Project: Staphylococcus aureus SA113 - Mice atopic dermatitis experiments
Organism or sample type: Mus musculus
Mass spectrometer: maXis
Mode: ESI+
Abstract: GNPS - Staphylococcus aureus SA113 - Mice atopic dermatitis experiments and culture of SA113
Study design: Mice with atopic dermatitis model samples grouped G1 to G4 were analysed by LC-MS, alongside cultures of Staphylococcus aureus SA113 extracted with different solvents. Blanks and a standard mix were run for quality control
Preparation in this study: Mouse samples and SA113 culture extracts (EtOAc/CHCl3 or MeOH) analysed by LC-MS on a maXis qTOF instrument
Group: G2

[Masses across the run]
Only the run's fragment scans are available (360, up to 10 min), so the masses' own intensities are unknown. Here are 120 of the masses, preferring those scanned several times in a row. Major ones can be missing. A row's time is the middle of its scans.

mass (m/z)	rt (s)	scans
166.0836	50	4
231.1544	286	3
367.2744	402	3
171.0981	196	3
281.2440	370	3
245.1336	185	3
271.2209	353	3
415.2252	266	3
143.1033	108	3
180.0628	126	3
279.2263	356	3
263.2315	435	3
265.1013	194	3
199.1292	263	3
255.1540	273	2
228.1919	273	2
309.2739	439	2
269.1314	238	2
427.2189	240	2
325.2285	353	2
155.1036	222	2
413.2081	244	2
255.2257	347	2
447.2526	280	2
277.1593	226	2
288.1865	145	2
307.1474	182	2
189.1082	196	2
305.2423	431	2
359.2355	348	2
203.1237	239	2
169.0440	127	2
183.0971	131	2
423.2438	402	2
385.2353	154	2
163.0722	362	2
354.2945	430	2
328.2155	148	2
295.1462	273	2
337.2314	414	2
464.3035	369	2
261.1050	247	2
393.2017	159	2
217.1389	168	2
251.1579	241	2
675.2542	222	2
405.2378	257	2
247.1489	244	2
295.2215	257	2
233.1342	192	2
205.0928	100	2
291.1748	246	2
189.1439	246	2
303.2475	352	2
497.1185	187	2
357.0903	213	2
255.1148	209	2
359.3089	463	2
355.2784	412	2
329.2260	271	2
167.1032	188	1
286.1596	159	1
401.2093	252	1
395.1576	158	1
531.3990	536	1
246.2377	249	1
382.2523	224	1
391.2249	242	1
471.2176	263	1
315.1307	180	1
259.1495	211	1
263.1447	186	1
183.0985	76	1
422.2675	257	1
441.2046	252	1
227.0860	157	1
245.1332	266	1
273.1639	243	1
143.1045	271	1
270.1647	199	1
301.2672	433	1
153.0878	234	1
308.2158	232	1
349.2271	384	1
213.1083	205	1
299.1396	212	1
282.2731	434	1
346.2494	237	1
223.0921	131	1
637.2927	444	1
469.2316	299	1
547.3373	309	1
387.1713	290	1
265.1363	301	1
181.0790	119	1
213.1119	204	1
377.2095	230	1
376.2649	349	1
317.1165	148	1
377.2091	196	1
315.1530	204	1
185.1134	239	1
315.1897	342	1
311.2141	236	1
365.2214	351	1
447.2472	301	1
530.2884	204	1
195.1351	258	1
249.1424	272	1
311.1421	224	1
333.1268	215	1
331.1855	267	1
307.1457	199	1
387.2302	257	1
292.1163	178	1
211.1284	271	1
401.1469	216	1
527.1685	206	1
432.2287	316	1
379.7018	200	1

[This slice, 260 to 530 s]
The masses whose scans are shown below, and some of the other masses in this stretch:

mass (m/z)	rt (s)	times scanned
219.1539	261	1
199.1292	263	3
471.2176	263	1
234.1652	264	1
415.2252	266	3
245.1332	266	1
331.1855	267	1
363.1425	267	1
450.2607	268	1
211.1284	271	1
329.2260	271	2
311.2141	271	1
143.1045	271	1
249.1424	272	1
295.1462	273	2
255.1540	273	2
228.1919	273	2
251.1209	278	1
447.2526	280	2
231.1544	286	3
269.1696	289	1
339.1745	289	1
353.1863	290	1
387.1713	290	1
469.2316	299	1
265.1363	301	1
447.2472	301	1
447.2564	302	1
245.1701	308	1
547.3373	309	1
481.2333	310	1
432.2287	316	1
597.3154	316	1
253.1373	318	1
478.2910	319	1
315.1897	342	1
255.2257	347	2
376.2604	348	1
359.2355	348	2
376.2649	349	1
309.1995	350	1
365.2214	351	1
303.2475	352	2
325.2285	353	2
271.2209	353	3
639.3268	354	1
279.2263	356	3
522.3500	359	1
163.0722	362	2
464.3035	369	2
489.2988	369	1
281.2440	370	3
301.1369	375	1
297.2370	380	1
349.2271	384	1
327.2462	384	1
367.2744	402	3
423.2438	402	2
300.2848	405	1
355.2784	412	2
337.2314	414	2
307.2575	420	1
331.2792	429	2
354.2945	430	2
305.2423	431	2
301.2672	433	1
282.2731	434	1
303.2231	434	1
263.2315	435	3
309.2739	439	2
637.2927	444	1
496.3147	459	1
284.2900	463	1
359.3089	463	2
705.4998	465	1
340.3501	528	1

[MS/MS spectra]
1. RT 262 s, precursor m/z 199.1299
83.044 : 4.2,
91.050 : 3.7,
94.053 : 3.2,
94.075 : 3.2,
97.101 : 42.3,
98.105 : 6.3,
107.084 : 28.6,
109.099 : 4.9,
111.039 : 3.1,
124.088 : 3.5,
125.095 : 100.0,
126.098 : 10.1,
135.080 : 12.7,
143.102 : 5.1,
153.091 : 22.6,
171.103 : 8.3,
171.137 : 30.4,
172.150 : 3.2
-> Composition C11H19O3+; not identified further.
Assigned peaks: m/z 171.137 C10H19O2+ (loss of CO); m/z 171.103 C9H15O3+ (loss of C2H4); m/z 153.091 C9H13O2+ (loss of C2H6O); m/z 135.080 C9H11O+; m/z 125.095 C8H13O+ (loss of C3H6O2); m/z 97.101 C7H13+ (loss of C4H6O3)

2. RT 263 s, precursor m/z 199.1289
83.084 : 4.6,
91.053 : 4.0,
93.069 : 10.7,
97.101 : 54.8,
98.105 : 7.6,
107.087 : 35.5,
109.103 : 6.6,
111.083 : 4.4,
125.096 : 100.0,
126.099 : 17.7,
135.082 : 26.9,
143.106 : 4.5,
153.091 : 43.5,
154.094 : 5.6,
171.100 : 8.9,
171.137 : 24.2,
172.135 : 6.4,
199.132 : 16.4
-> Composition C11H19O3+; not identified further.
Assigned peaks: m/z 199.132 C11H19O3+ precursor; m/z 171.137 C10H19O2+ (loss of CO); m/z 153.091 C9H13O2+ (loss of C2H6O); m/z 143.106 C8H15O2+ (loss of C3H4O); m/z 135.082 C9H11O+; m/z 125.096 C8H13O+ (loss of C3H6O2); m/z 107.087 C8H11+ (loss of C3H8O3); m/z 97.101 C7H13+ (loss of C4H6O3); m/z 93.069 C7H9+ (loss of C4H10O3); m/z 91.053 C7H7+

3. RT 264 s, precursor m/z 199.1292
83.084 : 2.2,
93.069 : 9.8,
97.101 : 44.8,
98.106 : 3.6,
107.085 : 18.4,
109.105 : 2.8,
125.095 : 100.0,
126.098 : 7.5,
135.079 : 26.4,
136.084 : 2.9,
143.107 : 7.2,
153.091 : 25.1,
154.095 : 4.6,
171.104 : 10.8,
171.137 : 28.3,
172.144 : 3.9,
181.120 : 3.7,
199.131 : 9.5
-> Composition C11H19O3+; not identified further.
Assigned peaks: m/z 199.131 C11H19O3+ precursor; m/z 171.137 C10H19O2+ (loss of CO); m/z 171.104 C9H15O3+ (loss of C2H4); m/z 153.091 C9H13O2+ (loss of C2H6O); m/z 143.107 C8H15O2+ (loss of C3H4O); m/z 135.079 C9H11O+; m/z 125.095 C8H13O+ (loss of C3H6O2); m/z 107.085 C8H11+ (loss of C3H8O3); m/z 97.101 C7H13+ (loss of C4H6O3); m/z 93.069 C7H9+ (loss of C4H10O3)

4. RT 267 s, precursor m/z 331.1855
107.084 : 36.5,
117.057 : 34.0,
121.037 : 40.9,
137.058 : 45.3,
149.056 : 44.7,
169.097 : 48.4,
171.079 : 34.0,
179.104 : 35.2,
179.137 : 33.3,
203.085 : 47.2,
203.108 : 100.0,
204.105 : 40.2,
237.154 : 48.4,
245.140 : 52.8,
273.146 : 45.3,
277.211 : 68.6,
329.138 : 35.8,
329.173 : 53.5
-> Ion formula probably C20H27O4+. This scan alone may not settle the call. Much of the strong signal is not assigned to this ion.

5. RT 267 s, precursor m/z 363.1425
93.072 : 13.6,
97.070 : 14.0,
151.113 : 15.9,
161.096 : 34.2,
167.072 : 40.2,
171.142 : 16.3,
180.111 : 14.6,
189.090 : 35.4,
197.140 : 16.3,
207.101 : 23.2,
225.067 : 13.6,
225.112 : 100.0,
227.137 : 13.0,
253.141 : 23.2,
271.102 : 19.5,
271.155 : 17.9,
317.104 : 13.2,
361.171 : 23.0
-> Precursor loses C2H6O to 317.104. No confident formula. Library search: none.

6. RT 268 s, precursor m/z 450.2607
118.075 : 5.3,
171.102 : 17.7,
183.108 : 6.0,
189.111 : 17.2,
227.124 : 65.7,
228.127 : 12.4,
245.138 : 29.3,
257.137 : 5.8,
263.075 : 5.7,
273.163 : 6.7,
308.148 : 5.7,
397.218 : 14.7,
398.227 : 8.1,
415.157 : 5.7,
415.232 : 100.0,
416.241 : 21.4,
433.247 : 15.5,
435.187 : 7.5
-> Ion formula probably C21H40NO9+.
Assigned peaks: m/z 433.247 C21H37O9+ (loss of NH3); m/z 415.232 C21H35O8+ (loss of H2O + NH3); m/z 263.075 C10H15O8+ (loss of C11H25NO); m/z 257.137 C13H21O5+ (loss of C8H19NO4); m/z 245.138 C12H21O5+; m/z 189.111 C9H17O4+; m/z 171.102 C9H15O3+

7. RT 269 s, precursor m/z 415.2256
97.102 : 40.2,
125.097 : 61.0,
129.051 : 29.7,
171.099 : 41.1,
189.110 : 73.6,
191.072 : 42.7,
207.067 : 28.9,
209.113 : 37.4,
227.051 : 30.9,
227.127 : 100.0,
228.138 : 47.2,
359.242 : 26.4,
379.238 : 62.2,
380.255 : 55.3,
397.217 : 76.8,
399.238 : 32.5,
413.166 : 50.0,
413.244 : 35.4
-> Ion formula probably C21H35O8+. May be an in-source fragment.

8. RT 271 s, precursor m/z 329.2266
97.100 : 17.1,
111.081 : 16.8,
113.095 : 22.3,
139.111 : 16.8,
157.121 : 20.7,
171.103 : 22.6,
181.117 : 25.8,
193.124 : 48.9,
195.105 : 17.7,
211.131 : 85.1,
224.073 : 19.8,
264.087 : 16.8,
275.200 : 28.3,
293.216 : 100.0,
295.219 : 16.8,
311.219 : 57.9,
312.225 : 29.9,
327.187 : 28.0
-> Ion formula probably C18H33O5+. This ion alone may not settle the call. Much of the strong signal is not assigned to this ion.

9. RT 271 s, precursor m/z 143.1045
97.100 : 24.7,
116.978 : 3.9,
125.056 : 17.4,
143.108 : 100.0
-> Ion formula probably C8H15O2+.
Possible structures for C8H14O2 [M+H]+ (probability): hex-2-enyl acetate, CCCC=CCOC(C)=O (26%); not listed (74%)
Assigned peaks: m/z 143.108 C8H15O2+ precursor; m/z 97.100 C7H13+ (loss of CH2O2)

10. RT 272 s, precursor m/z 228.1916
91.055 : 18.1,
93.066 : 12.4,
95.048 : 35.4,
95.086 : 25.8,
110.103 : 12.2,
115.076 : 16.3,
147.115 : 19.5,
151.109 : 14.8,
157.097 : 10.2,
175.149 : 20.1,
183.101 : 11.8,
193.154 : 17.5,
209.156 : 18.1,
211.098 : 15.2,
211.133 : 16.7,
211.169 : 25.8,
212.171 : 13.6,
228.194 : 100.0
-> Composition C13H26NO2+; not identified further. This scan alone may not settle the call.

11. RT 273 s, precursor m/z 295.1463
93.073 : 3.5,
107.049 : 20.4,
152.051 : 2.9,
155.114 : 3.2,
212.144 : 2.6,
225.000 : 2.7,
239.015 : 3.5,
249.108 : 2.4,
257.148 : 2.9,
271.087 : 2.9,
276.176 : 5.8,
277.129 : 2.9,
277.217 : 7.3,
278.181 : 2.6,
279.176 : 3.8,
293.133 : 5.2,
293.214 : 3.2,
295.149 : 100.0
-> Ion formula probably C14H24NaO5+. This ion alone may not settle the call.

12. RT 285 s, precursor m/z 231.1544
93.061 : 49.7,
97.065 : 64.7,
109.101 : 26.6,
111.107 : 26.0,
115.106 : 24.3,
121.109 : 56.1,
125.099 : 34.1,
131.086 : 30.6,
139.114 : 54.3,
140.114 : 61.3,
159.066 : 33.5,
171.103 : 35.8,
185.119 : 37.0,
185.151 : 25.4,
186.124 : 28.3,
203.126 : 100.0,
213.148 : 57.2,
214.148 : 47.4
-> Precursor loses C2H4 to 203.126, CH2O2 to 185.151. No confident formula. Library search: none.

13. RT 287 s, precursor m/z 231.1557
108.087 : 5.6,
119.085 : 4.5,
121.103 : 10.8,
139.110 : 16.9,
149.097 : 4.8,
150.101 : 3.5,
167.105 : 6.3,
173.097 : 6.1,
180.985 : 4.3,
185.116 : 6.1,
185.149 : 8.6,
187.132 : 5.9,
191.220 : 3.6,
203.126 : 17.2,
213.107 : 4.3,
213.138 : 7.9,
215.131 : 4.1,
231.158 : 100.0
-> Precursor loses C2H4 to 203.126, C2H6O to 185.116. No confident formula. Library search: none.

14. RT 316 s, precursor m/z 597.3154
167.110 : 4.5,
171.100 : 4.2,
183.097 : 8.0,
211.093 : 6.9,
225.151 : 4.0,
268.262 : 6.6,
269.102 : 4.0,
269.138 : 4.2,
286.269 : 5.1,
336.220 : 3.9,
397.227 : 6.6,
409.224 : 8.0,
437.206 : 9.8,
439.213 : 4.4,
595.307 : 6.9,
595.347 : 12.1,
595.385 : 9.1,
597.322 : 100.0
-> Ion formula probably C29H50NaO11+. This ion alone may not settle the call.

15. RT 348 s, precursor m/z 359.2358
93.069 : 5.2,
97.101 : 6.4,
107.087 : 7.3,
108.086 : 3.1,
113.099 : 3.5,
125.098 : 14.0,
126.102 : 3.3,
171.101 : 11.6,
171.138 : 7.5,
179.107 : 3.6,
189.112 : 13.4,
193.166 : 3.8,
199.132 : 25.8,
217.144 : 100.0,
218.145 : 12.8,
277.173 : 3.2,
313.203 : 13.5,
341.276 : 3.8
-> By mass alone: 125.098 C8H13O+, 107.087 C8H11+, 97.101 C7H13+. No confident formula. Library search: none.

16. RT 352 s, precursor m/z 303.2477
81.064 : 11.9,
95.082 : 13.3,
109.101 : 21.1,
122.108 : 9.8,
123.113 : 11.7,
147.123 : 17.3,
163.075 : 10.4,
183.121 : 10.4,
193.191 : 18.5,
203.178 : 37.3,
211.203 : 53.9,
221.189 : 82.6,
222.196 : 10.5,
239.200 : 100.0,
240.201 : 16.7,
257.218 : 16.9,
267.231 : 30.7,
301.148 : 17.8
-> Ion formula probably C17H35O4+. This scan alone may not settle the call.
Assigned peaks: m/z 267.231 C17H31O2+ (loss of 2 H2O); m/z 239.200 C15H27O2+; m/z 221.189 C15H25O+; m/z 203.178 C15H23+; m/z 109.101 C8H13+

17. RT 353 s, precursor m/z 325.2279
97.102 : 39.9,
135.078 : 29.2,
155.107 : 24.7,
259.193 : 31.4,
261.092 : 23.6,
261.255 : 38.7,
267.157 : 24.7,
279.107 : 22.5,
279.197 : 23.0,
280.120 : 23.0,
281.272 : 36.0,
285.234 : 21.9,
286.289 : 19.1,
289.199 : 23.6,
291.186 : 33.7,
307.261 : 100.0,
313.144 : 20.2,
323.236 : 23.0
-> By mass alone: 97.102 C7H13+. No confident formula. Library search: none.

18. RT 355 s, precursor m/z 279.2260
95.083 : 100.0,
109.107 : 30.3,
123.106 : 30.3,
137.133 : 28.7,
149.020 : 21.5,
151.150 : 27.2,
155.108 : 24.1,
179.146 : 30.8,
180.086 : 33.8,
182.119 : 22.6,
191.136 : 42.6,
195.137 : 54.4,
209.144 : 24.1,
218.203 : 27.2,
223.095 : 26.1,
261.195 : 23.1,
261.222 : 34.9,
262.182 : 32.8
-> No confident formula. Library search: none.

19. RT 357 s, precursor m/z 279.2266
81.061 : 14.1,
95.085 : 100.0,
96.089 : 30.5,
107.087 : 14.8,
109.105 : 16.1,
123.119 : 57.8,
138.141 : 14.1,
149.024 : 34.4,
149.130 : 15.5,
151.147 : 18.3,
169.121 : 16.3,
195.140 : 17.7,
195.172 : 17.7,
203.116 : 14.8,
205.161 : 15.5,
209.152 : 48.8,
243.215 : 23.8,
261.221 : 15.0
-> No confident formula. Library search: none.

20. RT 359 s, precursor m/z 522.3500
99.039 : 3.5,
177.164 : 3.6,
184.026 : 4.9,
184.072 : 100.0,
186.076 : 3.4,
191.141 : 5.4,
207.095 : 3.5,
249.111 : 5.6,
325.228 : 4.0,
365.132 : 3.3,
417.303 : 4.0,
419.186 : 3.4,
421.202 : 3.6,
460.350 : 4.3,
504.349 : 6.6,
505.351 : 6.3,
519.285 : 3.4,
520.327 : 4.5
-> lysophosphatidylcholine; LPC 18:1; C26H52NO7P; [M+H]+. The chain is known only by its carbons and double bonds.
Assigned peaks: m/z 504.349 C26H51NO6P+ (loss of H2O); m/z 249.111 C14H17O4+; m/z 184.072 C5H15NO4P+

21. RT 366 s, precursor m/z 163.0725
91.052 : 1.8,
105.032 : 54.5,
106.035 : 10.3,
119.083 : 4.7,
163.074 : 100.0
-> C10H11O2+; most likely C10H10O2 as [M+H]+. No structure assigned. This scan alone may not settle the call.
Possible structures for C10H10O2 [M+H]+ (probability): Benzoylacetone, CC(=O)CC(=O)c1ccccc1 (25%); 1-(7-methoxycyclohepta-1,3,4,6-tetraen-1-yl)ethanone, COC1=CC=C=CC=C1C(C)=O (13%); Allyl benzoate, C=CCOC(=O)c1ccccc1 (11%); not listed (51%)
Assigned peaks: m/z 163.074 C10H11O2+ precursor; m/z 105.032 C7H5O+ (loss of C3H6O)

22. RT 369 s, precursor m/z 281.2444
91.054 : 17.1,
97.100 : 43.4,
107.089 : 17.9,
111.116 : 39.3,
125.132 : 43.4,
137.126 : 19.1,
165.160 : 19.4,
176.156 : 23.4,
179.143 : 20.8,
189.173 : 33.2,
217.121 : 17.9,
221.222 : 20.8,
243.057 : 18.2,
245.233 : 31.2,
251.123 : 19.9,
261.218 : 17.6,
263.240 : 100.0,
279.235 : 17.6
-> Tentatively the lipid FA 18:2 (C18H32O2, [M+H]+). Much of the strong signal is not assigned to this ion.

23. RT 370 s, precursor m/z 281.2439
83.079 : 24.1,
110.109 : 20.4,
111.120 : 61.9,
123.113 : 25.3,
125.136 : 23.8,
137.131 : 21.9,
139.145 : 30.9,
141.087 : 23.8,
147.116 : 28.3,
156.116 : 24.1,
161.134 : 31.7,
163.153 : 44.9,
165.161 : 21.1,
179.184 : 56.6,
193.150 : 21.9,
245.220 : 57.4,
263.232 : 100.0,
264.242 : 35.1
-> Ion formula probably C18H33O2+. This scan alone may not settle the call. Much of the strong signal is not assigned to this ion.

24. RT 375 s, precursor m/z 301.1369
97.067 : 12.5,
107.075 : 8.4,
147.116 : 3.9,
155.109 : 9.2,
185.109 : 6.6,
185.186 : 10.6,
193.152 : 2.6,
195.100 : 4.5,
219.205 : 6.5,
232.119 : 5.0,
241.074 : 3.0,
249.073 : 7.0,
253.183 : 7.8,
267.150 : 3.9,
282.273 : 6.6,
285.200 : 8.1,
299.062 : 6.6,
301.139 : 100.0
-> Composition C16H22NaO4+; not identified further. This ion alone may not settle the call.

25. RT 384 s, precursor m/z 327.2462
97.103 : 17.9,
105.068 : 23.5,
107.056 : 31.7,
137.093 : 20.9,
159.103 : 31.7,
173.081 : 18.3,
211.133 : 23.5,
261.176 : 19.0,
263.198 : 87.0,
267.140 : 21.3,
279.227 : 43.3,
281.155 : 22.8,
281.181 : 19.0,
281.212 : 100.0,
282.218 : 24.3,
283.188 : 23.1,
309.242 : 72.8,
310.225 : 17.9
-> By mass alone: 97.103 C7H13+. No confident formula. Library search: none.

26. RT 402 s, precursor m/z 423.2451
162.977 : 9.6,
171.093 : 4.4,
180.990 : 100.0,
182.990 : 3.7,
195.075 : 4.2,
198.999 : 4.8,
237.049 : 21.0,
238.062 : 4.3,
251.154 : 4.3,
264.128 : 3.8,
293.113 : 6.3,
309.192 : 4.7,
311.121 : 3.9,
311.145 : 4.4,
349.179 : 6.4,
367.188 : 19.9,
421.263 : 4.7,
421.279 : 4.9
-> [M+H]+ of C20H39O7P, probably dibutyl 2-dibutoxyphosphorylbutanedioate, CCCCOC(=O)CC(C(=O)OCCCC)P(=O)(OCCCC)OCCCC.
Possible structures for C20H39O7P [M+H]+ (probability): dibutyl 2-dibutoxyphosphorylbutanedioate, CCCCOC(=O)CC(C(=O)OCCCC)P(=O)(OCCCC)OCCCC (71%); not listed (29%)
Assigned peaks: m/z 367.188 C16H32O7P+ (loss of C4H8); m/z 349.179 C16H30O6P+ (loss of C4H10O); m/z 293.113 C12H22O6P+ (loss of C8H18O); m/z 198.999 C4H8O7P+; m/z 180.990 C4H6O6P+

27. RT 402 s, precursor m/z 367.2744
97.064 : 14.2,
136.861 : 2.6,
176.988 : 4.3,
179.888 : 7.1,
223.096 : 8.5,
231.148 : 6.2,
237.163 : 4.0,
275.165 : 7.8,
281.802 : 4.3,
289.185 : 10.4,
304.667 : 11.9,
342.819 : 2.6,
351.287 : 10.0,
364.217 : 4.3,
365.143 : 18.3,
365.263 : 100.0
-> Formula candidates: C24H35N2O+ 0.09. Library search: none.

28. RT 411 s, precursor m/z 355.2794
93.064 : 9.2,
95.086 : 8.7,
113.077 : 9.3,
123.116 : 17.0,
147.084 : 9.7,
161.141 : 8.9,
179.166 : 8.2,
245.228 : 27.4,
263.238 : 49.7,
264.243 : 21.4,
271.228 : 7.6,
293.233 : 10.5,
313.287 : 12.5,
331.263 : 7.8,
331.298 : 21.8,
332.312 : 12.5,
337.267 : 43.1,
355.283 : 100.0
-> Probably MG 18:2, C21H38O4, as [M+H]+.

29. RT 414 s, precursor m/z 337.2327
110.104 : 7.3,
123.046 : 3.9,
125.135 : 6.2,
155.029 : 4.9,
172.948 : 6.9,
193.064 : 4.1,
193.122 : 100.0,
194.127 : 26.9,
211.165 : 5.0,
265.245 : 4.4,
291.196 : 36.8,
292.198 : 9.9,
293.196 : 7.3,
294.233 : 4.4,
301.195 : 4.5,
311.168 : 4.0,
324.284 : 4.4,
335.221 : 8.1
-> Precursor loses C2H6O to 291.196. No confident formula. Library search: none.

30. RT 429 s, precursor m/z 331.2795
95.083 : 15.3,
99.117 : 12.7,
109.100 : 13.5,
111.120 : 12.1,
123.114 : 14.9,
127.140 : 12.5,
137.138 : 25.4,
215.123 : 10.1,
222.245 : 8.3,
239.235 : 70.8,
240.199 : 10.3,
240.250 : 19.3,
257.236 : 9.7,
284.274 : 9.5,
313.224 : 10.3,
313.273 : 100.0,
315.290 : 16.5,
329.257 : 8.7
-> Tentatively the lipid MG 16:0 (C19H38O4, [M+H]+).
Assigned peaks: m/z 313.273 C19H37O3+ (loss of H2O); m/z 239.235 C16H31O+ (loss of C3H8O3); m/z 109.100 C8H13+; m/z 99.117 C7H15+

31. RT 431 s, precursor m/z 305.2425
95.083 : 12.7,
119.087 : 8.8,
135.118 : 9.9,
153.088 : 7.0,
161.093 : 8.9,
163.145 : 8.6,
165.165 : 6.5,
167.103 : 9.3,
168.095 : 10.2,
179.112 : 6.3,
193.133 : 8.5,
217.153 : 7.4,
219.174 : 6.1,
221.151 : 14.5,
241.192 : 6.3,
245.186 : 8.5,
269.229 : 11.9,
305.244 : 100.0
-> Composition C18H34NaO2+; not identified further. This ion alone may not settle the call.

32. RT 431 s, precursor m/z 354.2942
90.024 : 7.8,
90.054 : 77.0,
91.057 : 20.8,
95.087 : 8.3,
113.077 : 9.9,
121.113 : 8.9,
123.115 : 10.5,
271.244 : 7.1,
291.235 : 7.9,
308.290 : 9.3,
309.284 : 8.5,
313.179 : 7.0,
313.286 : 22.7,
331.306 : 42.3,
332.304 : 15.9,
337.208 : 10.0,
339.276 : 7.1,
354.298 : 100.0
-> Precursor loses CH2O2 to 308.290. By mass alone: 95.087 C7H11+, 90.054 C3H8NO2+. No confident formula. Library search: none.

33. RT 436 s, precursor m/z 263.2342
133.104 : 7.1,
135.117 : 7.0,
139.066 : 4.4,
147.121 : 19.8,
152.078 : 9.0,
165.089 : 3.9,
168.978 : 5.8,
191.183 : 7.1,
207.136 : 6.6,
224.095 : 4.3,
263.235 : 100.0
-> Ion formula probably C18H31O+. This ion alone may not settle the call.

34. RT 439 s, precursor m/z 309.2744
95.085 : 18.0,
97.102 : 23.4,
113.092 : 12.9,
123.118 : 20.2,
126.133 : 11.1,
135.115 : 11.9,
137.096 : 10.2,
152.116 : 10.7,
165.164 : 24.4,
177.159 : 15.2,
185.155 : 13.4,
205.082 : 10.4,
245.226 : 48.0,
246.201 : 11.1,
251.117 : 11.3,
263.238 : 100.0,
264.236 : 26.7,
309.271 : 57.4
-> By mass alone: 97.102 C7H13+. Formula candidates: C20H37O2+ 0.32. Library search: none.

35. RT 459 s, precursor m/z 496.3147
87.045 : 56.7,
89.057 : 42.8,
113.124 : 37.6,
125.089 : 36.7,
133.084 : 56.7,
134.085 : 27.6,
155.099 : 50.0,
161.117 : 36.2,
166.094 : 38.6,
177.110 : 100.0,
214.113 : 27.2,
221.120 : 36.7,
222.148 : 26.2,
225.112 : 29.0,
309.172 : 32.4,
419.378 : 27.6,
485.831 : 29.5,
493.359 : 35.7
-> By mass alone: 87.045 C4H7O2+. No confident formula. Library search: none.

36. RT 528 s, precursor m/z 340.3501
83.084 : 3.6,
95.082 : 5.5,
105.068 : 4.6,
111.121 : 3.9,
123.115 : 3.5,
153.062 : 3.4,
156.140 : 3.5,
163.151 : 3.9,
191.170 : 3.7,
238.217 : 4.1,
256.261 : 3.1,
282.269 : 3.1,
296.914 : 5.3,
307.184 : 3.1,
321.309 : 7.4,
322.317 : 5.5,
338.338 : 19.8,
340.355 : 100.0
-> By mass alone: 83.084 C6H11+. No confident formula. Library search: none.

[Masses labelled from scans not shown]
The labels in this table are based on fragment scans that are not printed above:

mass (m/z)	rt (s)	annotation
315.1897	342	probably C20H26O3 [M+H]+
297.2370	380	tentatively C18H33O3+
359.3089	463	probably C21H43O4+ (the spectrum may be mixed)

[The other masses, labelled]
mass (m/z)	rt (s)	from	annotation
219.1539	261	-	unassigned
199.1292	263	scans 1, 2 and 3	C11H19O3+
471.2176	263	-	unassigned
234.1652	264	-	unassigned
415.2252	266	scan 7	tentatively C21H35O8+
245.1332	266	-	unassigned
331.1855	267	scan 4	tentatively C20H27O4+ (the spectrum may be mixed)
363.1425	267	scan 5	unassigned
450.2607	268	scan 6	tentatively C21H40NO9+
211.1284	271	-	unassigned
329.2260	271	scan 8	tentatively C18H33O5+ (the spectrum may be mixed)
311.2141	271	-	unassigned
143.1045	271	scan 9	tentatively C8H15O2+
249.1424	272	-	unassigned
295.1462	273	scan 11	tentatively C14H24NaO5+
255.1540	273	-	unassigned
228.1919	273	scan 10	probably C13H26NO2+
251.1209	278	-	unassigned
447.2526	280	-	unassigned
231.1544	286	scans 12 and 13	unassigned
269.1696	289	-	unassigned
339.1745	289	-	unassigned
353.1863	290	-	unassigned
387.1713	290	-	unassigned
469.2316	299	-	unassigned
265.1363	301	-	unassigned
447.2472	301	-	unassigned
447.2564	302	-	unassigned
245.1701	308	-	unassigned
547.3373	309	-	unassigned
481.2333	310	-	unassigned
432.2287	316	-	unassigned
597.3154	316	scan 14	tentatively C29H50NaO11+
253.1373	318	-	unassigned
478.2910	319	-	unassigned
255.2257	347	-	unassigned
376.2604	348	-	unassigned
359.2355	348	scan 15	unassigned
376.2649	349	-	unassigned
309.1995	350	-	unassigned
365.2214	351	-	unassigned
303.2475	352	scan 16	tentatively C17H35O4+
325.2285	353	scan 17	unassigned
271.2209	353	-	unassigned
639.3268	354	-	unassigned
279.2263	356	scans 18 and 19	unassigned
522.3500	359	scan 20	LPC 18:1, C26H52NO7P [M+H]+
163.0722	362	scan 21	probably C10H10O2 [M+H]+
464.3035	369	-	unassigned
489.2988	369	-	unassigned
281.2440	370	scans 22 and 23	tentatively FA 18:2, C18H32O2 [M+H]+ (the spectrum may be mixed)
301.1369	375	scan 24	probably C16H22NaO4+
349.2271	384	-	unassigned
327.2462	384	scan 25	unassigned
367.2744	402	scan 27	unassigned
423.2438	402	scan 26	likely dibutyl 2-dibutoxyphosphorylbutanedioate, C20H39O7P [M+H]+, usually a lab contaminant
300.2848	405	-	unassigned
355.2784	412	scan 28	likely MG 18:2, C21H38O4 [M+H]+
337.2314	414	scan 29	unassigned
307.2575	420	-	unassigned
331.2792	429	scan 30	tentatively MG 16:0, C19H38O4 [M+H]+
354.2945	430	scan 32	unassigned
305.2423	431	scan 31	probably C18H34NaO2+
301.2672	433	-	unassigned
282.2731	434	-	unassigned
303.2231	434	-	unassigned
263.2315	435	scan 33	tentatively C18H31O+
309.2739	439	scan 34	unassigned
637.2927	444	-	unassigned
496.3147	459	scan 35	unassigned
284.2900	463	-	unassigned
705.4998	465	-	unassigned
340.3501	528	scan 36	unassigned